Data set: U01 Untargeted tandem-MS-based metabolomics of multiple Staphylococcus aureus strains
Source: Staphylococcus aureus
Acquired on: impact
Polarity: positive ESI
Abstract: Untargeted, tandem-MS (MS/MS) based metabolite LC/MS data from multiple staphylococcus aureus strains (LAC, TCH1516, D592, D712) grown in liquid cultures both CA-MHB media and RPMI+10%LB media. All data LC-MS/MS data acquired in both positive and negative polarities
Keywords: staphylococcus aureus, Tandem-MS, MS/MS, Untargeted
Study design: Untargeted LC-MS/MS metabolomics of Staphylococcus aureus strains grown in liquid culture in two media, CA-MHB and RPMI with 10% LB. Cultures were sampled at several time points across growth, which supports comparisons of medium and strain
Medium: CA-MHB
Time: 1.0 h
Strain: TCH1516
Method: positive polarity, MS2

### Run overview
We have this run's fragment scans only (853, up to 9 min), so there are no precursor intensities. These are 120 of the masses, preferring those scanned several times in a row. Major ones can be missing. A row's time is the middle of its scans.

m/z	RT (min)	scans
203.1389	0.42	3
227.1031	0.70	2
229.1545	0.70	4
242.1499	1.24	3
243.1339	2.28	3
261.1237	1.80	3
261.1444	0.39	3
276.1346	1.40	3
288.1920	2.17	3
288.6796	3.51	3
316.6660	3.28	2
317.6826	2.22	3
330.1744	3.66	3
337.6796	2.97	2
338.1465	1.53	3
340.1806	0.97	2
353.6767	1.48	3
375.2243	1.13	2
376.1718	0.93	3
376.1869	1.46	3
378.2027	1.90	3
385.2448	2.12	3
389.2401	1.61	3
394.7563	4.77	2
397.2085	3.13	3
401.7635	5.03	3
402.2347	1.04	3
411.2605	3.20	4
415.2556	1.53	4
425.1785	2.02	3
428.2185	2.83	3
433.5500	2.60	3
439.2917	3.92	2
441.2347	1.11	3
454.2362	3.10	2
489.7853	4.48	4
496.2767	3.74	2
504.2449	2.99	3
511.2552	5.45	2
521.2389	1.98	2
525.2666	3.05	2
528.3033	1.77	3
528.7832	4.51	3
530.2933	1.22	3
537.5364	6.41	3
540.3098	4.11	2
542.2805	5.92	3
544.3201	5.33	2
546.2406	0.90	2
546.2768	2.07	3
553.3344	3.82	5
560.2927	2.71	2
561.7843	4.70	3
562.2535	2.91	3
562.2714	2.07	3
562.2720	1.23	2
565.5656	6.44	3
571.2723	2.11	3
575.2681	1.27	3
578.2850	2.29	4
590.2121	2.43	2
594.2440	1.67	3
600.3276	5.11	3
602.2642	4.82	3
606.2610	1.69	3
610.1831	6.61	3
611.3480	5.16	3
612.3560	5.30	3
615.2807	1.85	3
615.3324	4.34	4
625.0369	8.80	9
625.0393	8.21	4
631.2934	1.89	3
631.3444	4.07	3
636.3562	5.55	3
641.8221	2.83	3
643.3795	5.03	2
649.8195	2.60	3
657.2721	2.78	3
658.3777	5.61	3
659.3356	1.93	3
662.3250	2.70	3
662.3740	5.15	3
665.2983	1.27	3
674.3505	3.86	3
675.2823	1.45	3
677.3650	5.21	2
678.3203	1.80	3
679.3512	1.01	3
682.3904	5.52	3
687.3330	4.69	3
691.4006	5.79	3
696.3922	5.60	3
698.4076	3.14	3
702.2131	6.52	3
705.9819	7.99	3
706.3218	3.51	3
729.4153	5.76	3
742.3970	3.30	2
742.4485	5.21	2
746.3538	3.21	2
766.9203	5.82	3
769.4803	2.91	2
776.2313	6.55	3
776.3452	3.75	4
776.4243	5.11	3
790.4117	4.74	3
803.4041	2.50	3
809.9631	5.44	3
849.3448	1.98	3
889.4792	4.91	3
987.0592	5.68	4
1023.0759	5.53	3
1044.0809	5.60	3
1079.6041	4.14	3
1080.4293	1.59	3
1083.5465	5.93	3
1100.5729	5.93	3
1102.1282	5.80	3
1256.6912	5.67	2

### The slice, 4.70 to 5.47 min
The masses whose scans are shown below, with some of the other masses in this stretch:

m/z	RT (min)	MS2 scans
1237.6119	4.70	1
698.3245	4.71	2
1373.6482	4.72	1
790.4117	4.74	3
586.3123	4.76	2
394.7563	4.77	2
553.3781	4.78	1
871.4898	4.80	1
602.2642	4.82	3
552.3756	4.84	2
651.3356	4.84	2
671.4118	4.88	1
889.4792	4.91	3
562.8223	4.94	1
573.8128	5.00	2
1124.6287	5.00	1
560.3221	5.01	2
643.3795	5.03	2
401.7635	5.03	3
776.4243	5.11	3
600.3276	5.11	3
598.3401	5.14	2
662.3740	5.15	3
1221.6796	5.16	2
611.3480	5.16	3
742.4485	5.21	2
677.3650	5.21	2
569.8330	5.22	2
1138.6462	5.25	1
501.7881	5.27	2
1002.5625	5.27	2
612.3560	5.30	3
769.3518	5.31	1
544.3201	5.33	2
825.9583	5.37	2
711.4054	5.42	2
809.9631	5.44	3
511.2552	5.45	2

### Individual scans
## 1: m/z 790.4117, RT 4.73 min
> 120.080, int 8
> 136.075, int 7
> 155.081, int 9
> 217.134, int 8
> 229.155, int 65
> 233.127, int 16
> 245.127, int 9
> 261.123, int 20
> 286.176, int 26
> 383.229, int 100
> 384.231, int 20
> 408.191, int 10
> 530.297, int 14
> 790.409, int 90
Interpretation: Likely CCC(C)C(NC(=O)C1CCCN1C(=O)CNC(=O)C1CCCN1C(=O)C(Cc1ccccc1)NC(=O)C1CCCN1C(=O)C(N)Cc1ccc(O)cc1)C(=O)O or a close isomer (C41H55N7O9, [M+H]+).
Peaks:
m/z 120.080 C8H10N+
m/z 136.075 C8H10NO+
m/z 155.081 C7H11N2O2+
m/z 217.134 C13H17N2O+
m/z 229.155 C11H21N2O3+
m/z 233.127 C13H17N2O2+
m/z 245.127 C14H17N2O2+
m/z 261.123 C14H17N2O3+
m/z 790.409 C41H56N7O9+ precursor

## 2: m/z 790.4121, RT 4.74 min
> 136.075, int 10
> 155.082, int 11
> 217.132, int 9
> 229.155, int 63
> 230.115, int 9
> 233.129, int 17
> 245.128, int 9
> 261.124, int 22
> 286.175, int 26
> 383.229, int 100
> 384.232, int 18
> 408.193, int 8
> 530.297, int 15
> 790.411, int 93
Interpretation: Likely CCC(C)C(NC(=O)C1CCCN1C(=O)CNC(=O)C1CCCN1C(=O)C(Cc1ccccc1)NC(=O)C1CCCN1C(=O)C(N)Cc1ccc(O)cc1)C(=O)O or a close isomer (C41H55N7O9, [M+H]+).
Peaks:
m/z 136.075 C8H10NO+
m/z 155.082 C7H11N2O2+
m/z 217.132 C13H17N2O+
m/z 229.155 C11H21N2O3+
m/z 233.129 C13H17N2O2+
m/z 245.128 C14H17N2O2+
m/z 261.124 C14H17N2O3+
m/z 790.411 C41H56N7O9+ precursor

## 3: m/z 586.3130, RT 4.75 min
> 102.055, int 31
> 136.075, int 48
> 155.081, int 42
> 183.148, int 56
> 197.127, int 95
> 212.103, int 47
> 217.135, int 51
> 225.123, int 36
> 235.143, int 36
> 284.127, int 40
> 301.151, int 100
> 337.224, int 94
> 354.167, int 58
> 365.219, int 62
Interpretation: Fragments with one fitting formula: 102.055 C4H8NO2+.

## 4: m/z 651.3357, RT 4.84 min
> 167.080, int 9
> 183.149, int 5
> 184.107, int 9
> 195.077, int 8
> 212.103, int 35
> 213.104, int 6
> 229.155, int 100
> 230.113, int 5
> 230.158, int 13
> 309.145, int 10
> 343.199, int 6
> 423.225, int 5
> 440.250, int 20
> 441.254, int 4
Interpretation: C30H47N6O10+; most likely C30H46N6O10 as [M+H]+. No structure assigned. A better scan would help confirm this.
Peaks:
m/z 183.149 C10H19N2O+
m/z 184.107 C8H14N3O2+
m/z 195.077 C9H11N2O3+
m/z 212.103 C9H14N3O3+
m/z 229.155 C11H21N2O3+
m/z 230.113 C9H16N3O4+

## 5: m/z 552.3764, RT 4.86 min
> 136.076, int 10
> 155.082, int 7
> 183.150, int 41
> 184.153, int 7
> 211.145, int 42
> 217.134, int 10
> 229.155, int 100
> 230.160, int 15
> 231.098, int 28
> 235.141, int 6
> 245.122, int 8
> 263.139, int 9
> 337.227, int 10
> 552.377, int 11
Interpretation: C28H50N5O6+; most likely C28H49N5O6 as [M+H]+. No structure assigned.
Peaks:
m/z 136.076 C8H10NO+
m/z 155.082 C7H11N2O2+
m/z 183.150 C10H19N2O+
m/z 211.145 C11H19N2O2+
m/z 217.134 C13H17N2O+
m/z 229.155 C11H21N2O3+
m/z 231.098 C9H15N2O5+
m/z 235.141 C8H19N4O4+
m/z 245.122 C9H17N4O4+
m/z 263.139 C14H19N2O3+
m/z 552.377 C28H50N5O6+ precursor
Candidates for C28H49N5O6 [M+H]+, with the chance of each:
CC(C)CC(N)C(=O)N1CCCC1C(=O)NC(CC(C)C)C(=O)N1CCCC1C(=O)NC(CC(C)C)C(=O)O (11%)
CCC(C)C(N)C(=O)N1CCCC1C(=O)NC(C(=O)N1CCCC1C(=O)NC(C(=O)O)C(C)CC)C(C)CC (in silico) (4%)
none of these (85%)

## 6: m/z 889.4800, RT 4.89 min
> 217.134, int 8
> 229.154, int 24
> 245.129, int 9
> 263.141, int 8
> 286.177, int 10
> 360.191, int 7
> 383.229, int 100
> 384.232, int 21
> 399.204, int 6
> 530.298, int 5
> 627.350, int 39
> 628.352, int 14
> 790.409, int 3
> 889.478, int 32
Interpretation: [M+H]+ of C46H64N8O10; a weak lead is CCC(C)C(NC(=O)C1CCCN1C(=O)CNC(=O)C1CCCN1C(=O)C(Cc1ccccc1)NC(=O)C1CCCN1C(=O)C(Cc1ccc(O)cc1)NC(=O)C(N)C(C)C)C(=O)O or something close to it.
Peaks:
m/z 217.134 C13H17N2O+
m/z 229.154 C11H21N2O3+
m/z 889.478 C46H65N8O10+ precursor
Candidates for C46H64N8O10 [M+H]+, with the chance of each:
CCC(C)C(NC(=O)C1CCCN1C(=O)CNC(=O)C1CCCN1C(=O)C(Cc1ccccc1)NC(=O)C1CCCN1C(=O)C(Cc1ccc(O)cc1)NC(=O)C(N)C(C)C)C(=O)O (38%)
none of these (62%)

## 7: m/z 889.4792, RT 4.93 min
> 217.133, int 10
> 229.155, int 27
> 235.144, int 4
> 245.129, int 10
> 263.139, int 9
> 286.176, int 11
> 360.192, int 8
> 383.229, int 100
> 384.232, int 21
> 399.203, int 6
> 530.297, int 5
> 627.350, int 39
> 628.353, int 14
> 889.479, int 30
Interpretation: [M+H]+ of C46H64N8O10; a weak lead is CCC(C)C(NC(=O)C1CCCN1C(=O)CNC(=O)C1CCCN1C(=O)C(Cc1ccccc1)NC(=O)C1CCCN1C(=O)C(Cc1ccc(O)cc1)NC(=O)C(N)C(C)C)C(=O)O or something close to it. Class: Carboxylic acids and derivatives.
Peaks:
m/z 217.133 C13H17N2O+
m/z 229.155 C11H21N2O3+
m/z 245.129 C14H17N2O2+
m/z 263.139 C14H19N2O3+
m/z 889.479 C46H65N8O10+ precursor
Candidates for C46H64N8O10 [M+H]+, with the chance of each:
CCC(C)C(NC(=O)C1CCCN1C(=O)CNC(=O)C1CCCN1C(=O)C(Cc1ccccc1)NC(=O)C1CCCN1C(=O)C(Cc1ccc(O)cc1)NC(=O)C(N)C(C)C)C(=O)O (38%)
none of these (62%)

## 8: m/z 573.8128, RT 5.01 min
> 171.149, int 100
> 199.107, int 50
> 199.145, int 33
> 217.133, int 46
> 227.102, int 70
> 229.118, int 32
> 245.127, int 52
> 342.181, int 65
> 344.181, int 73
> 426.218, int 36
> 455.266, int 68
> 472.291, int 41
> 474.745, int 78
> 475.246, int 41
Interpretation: Unassigned.

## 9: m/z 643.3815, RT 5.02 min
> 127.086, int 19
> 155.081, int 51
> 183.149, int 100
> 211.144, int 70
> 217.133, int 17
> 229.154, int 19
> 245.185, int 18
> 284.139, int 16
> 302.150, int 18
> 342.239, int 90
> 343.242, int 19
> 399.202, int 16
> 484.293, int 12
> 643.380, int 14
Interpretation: C33H51N6O7+; most likely C33H50N6O7 as [M+H]+. No structure assigned. Class: Polypeptides.
Peaks:
m/z 127.086 C6H11N2O+
m/z 155.081 C7H11N2O2+
m/z 183.149 C10H19N2O+
m/z 211.144 C11H19N2O2+
m/z 217.133 C13H17N2O+
m/z 229.154 C11H21N2O3+
m/z 245.185 C12H25N2O3+
m/z 284.139 C16H18N3O2+
m/z 302.150 C16H20N3O3+
m/z 342.239 C17H32N3O4+
m/z 399.202 C21H27N4O4+
m/z 643.380 C33H51N6O7+ precursor
Candidates for C33H50N6O7 [M+H]+, with the chance of each:
CCC(C)C(NC(=O)C(NC(=O)C1CCCN1C(=O)C(Cc1ccccc1)NC(=O)C1CCCN1C(=O)CN)C(C)CC)C(=O)O (9%)
CCC(C)C(NC(=O)C1CCCN1C(=O)C(Cc1ccccc1)NC(=O)C1CCCN1C(=O)CN)C(=O)NC(CC(C)C)C(=O)O (3%)
none of these (88%)

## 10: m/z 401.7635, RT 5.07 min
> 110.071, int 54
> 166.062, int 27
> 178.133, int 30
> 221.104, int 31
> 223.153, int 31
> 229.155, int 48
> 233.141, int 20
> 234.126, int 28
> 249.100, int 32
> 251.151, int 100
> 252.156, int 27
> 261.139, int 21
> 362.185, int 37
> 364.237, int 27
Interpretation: No annotation.

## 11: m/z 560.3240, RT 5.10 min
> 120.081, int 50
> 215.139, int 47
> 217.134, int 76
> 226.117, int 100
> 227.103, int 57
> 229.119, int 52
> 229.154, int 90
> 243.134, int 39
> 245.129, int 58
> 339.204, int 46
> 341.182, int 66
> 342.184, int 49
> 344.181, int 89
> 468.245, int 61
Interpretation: Tentative composition C25H46N5O9+. This spectrum alone may not be enough to confirm it.
Peaks:
m/z 120.081 C8H10N+
m/z 215.139 C10H19N2O3+
m/z 217.134 C13H17N2O+
m/z 226.117 C10H16N3O3+
m/z 227.103 C10H15N2O4+
m/z 229.119 C10H17N2O4+
m/z 229.154 C11H21N2O3+
m/z 243.134 C11H19N2O4+
m/z 245.129 C14H17N2O2+
m/z 339.204 C16H27N4O4+
m/z 342.184 C12H28N3O8+
m/z 344.181 C15H26N3O6+

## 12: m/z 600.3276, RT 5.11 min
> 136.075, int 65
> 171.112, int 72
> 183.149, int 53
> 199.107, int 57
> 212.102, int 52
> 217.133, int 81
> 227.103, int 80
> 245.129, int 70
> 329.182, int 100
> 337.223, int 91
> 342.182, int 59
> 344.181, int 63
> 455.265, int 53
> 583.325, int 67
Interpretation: No annotation.

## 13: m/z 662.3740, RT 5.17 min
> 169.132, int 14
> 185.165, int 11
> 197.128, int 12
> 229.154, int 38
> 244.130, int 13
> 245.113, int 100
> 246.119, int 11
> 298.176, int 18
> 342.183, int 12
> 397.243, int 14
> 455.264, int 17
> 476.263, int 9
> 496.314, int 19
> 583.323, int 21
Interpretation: No annotation.

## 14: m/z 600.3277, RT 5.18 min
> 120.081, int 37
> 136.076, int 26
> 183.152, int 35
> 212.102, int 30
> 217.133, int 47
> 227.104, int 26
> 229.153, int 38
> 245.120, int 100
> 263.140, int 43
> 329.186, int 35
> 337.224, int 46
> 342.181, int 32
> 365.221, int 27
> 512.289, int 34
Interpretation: Fragments with one fitting formula: 120.081 C8H10N+. Commonly read as 120.081 (phenylalanine immonium), though other structures fit.

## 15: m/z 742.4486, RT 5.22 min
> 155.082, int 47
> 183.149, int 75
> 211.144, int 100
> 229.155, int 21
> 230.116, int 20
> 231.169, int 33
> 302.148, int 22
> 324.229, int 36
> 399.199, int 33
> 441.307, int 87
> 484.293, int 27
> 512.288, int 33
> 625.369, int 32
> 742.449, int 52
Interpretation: [M+H]+ of C38H59N7O8; a weak lead is CCC(C)C(NC(=O)C(NC(=O)C1CCCN1C(=O)C(Cc1ccccc1)NC(=O)C1CCCN1C(=O)CN)C(C)CC)C(=O)NC(C(=O)O)C(C)C or something close to it. Class: Polypeptides.
Peaks:
m/z 155.082 C7H11N2O2+
m/z 183.149 C10H19N2O+
m/z 211.144 C11H19N2O2+
m/z 229.155 C11H21N2O3+
m/z 231.169 C11H23N2O3+
m/z 324.229 C17H30N3O3+
m/z 512.288 C27H38N5O5+
m/z 742.449 C38H60N7O8+ precursor
Candidates for C38H59N7O8 [M+H]+, with the chance of each:
CCC(C)C(NC(=O)C(NC(=O)C1CCCN1C(=O)C(Cc1ccccc1)NC(=O)C1CCCN1C(=O)CN)C(C)CC)C(=O)NC(C(=O)O)C(C)C (42%)
CCC(C)C(NC(=O)C1CCCN1C(=O)C(Cc1ccccc1)NC(=O)C1CCCN1C(=O)CN)C(=O)NC(CC(C)C)C(=O)NC(C(=O)O)C(C)C (12%)
none of these (46%)

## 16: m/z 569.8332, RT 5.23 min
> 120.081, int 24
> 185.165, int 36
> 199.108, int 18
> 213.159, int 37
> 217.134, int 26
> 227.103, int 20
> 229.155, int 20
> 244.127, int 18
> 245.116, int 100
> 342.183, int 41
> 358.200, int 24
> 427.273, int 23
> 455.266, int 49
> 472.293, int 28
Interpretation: Fragments with one fitting formula: 120.081 C8H10N+. Commonly read as 120.081 (phenylalanine immonium), though other structures fit.

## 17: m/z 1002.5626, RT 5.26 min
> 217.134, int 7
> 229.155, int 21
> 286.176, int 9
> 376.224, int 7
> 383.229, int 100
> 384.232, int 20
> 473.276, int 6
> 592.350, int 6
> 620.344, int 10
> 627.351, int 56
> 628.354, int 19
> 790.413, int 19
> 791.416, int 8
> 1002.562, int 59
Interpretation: C52H76N9O11+; most likely C52H75N9O11 as [M+H]+. No structure assigned.
Peaks:
m/z 217.134 C13H17N2O+
m/z 229.155 C11H21N2O3+
m/z 1002.562 C52H76N9O11+ precursor

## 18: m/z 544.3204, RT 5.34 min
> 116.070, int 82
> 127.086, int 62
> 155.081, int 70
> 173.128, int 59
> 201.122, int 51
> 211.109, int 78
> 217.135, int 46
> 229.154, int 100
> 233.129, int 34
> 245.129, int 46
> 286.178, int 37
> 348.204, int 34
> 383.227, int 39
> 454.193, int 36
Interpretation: Fragments with one fitting formula: 116.070 C5H10NO2+.

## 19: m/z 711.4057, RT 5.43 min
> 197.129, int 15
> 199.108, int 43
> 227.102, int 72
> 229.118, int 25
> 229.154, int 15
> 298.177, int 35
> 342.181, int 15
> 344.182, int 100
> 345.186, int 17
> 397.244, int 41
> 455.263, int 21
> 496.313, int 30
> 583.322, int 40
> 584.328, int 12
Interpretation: Not annotated.

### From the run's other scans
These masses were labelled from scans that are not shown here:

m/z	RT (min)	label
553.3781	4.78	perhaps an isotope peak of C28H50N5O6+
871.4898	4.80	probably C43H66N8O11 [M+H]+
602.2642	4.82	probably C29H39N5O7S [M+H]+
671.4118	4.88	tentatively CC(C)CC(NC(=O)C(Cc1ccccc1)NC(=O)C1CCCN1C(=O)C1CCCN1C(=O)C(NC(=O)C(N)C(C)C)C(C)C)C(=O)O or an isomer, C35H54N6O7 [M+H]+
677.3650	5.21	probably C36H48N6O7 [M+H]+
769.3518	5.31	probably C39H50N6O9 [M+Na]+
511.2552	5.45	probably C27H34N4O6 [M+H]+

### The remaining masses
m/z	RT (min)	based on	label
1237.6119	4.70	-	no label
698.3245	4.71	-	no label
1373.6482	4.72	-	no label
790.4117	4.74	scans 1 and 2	likely CCC(C)C(NC(=O)C1CCCN1C(=O)CNC(=O)C1CCCN1C(=O)C(Cc1ccccc1)NC(=O)C1CCCN1C(=O)C(N)Cc1ccc(O)cc1)C(=O)O or an isomer, C41H55N7O9 [M+H]+
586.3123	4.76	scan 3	no label
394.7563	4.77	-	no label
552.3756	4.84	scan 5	probably C28H49N5O6 [M+H]+
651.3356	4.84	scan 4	probably C30H46N6O10 [M+H]+
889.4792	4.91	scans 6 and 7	tentatively CCC(C)C(NC(=O)C1CCCN1C(=O)CNC(=O)C1CCCN1C(=O)C(Cc1ccccc1)NC(=O)C1CCCN1C(=O)C(Cc1ccc(O)cc1)NC(=O)C(N)C(C)C)C(=O)O or an isomer, C46H64N8O10 [M+H]+
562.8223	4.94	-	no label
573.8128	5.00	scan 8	no label
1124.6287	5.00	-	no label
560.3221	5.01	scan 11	tentatively C25H46N5O9+
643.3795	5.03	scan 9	probably C33H50N6O7 [M+H]+
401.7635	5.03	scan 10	no label
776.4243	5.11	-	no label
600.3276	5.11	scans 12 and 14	no label
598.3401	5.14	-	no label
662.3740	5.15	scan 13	no label
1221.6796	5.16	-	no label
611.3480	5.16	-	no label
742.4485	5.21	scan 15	tentatively CCC(C)C(NC(=O)C(NC(=O)C1CCCN1C(=O)C(Cc1ccccc1)NC(=O)C1CCCN1C(=O)CN)C(C)CC)C(=O)NC(C(=O)O)C(C)C or an isomer, C38H59N7O8 [M+H]+
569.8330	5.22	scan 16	no label
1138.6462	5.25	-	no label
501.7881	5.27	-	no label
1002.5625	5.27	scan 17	probably C52H75N9O11 [M+H]+
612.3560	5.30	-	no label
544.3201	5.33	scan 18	no label
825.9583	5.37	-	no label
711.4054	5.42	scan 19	no label
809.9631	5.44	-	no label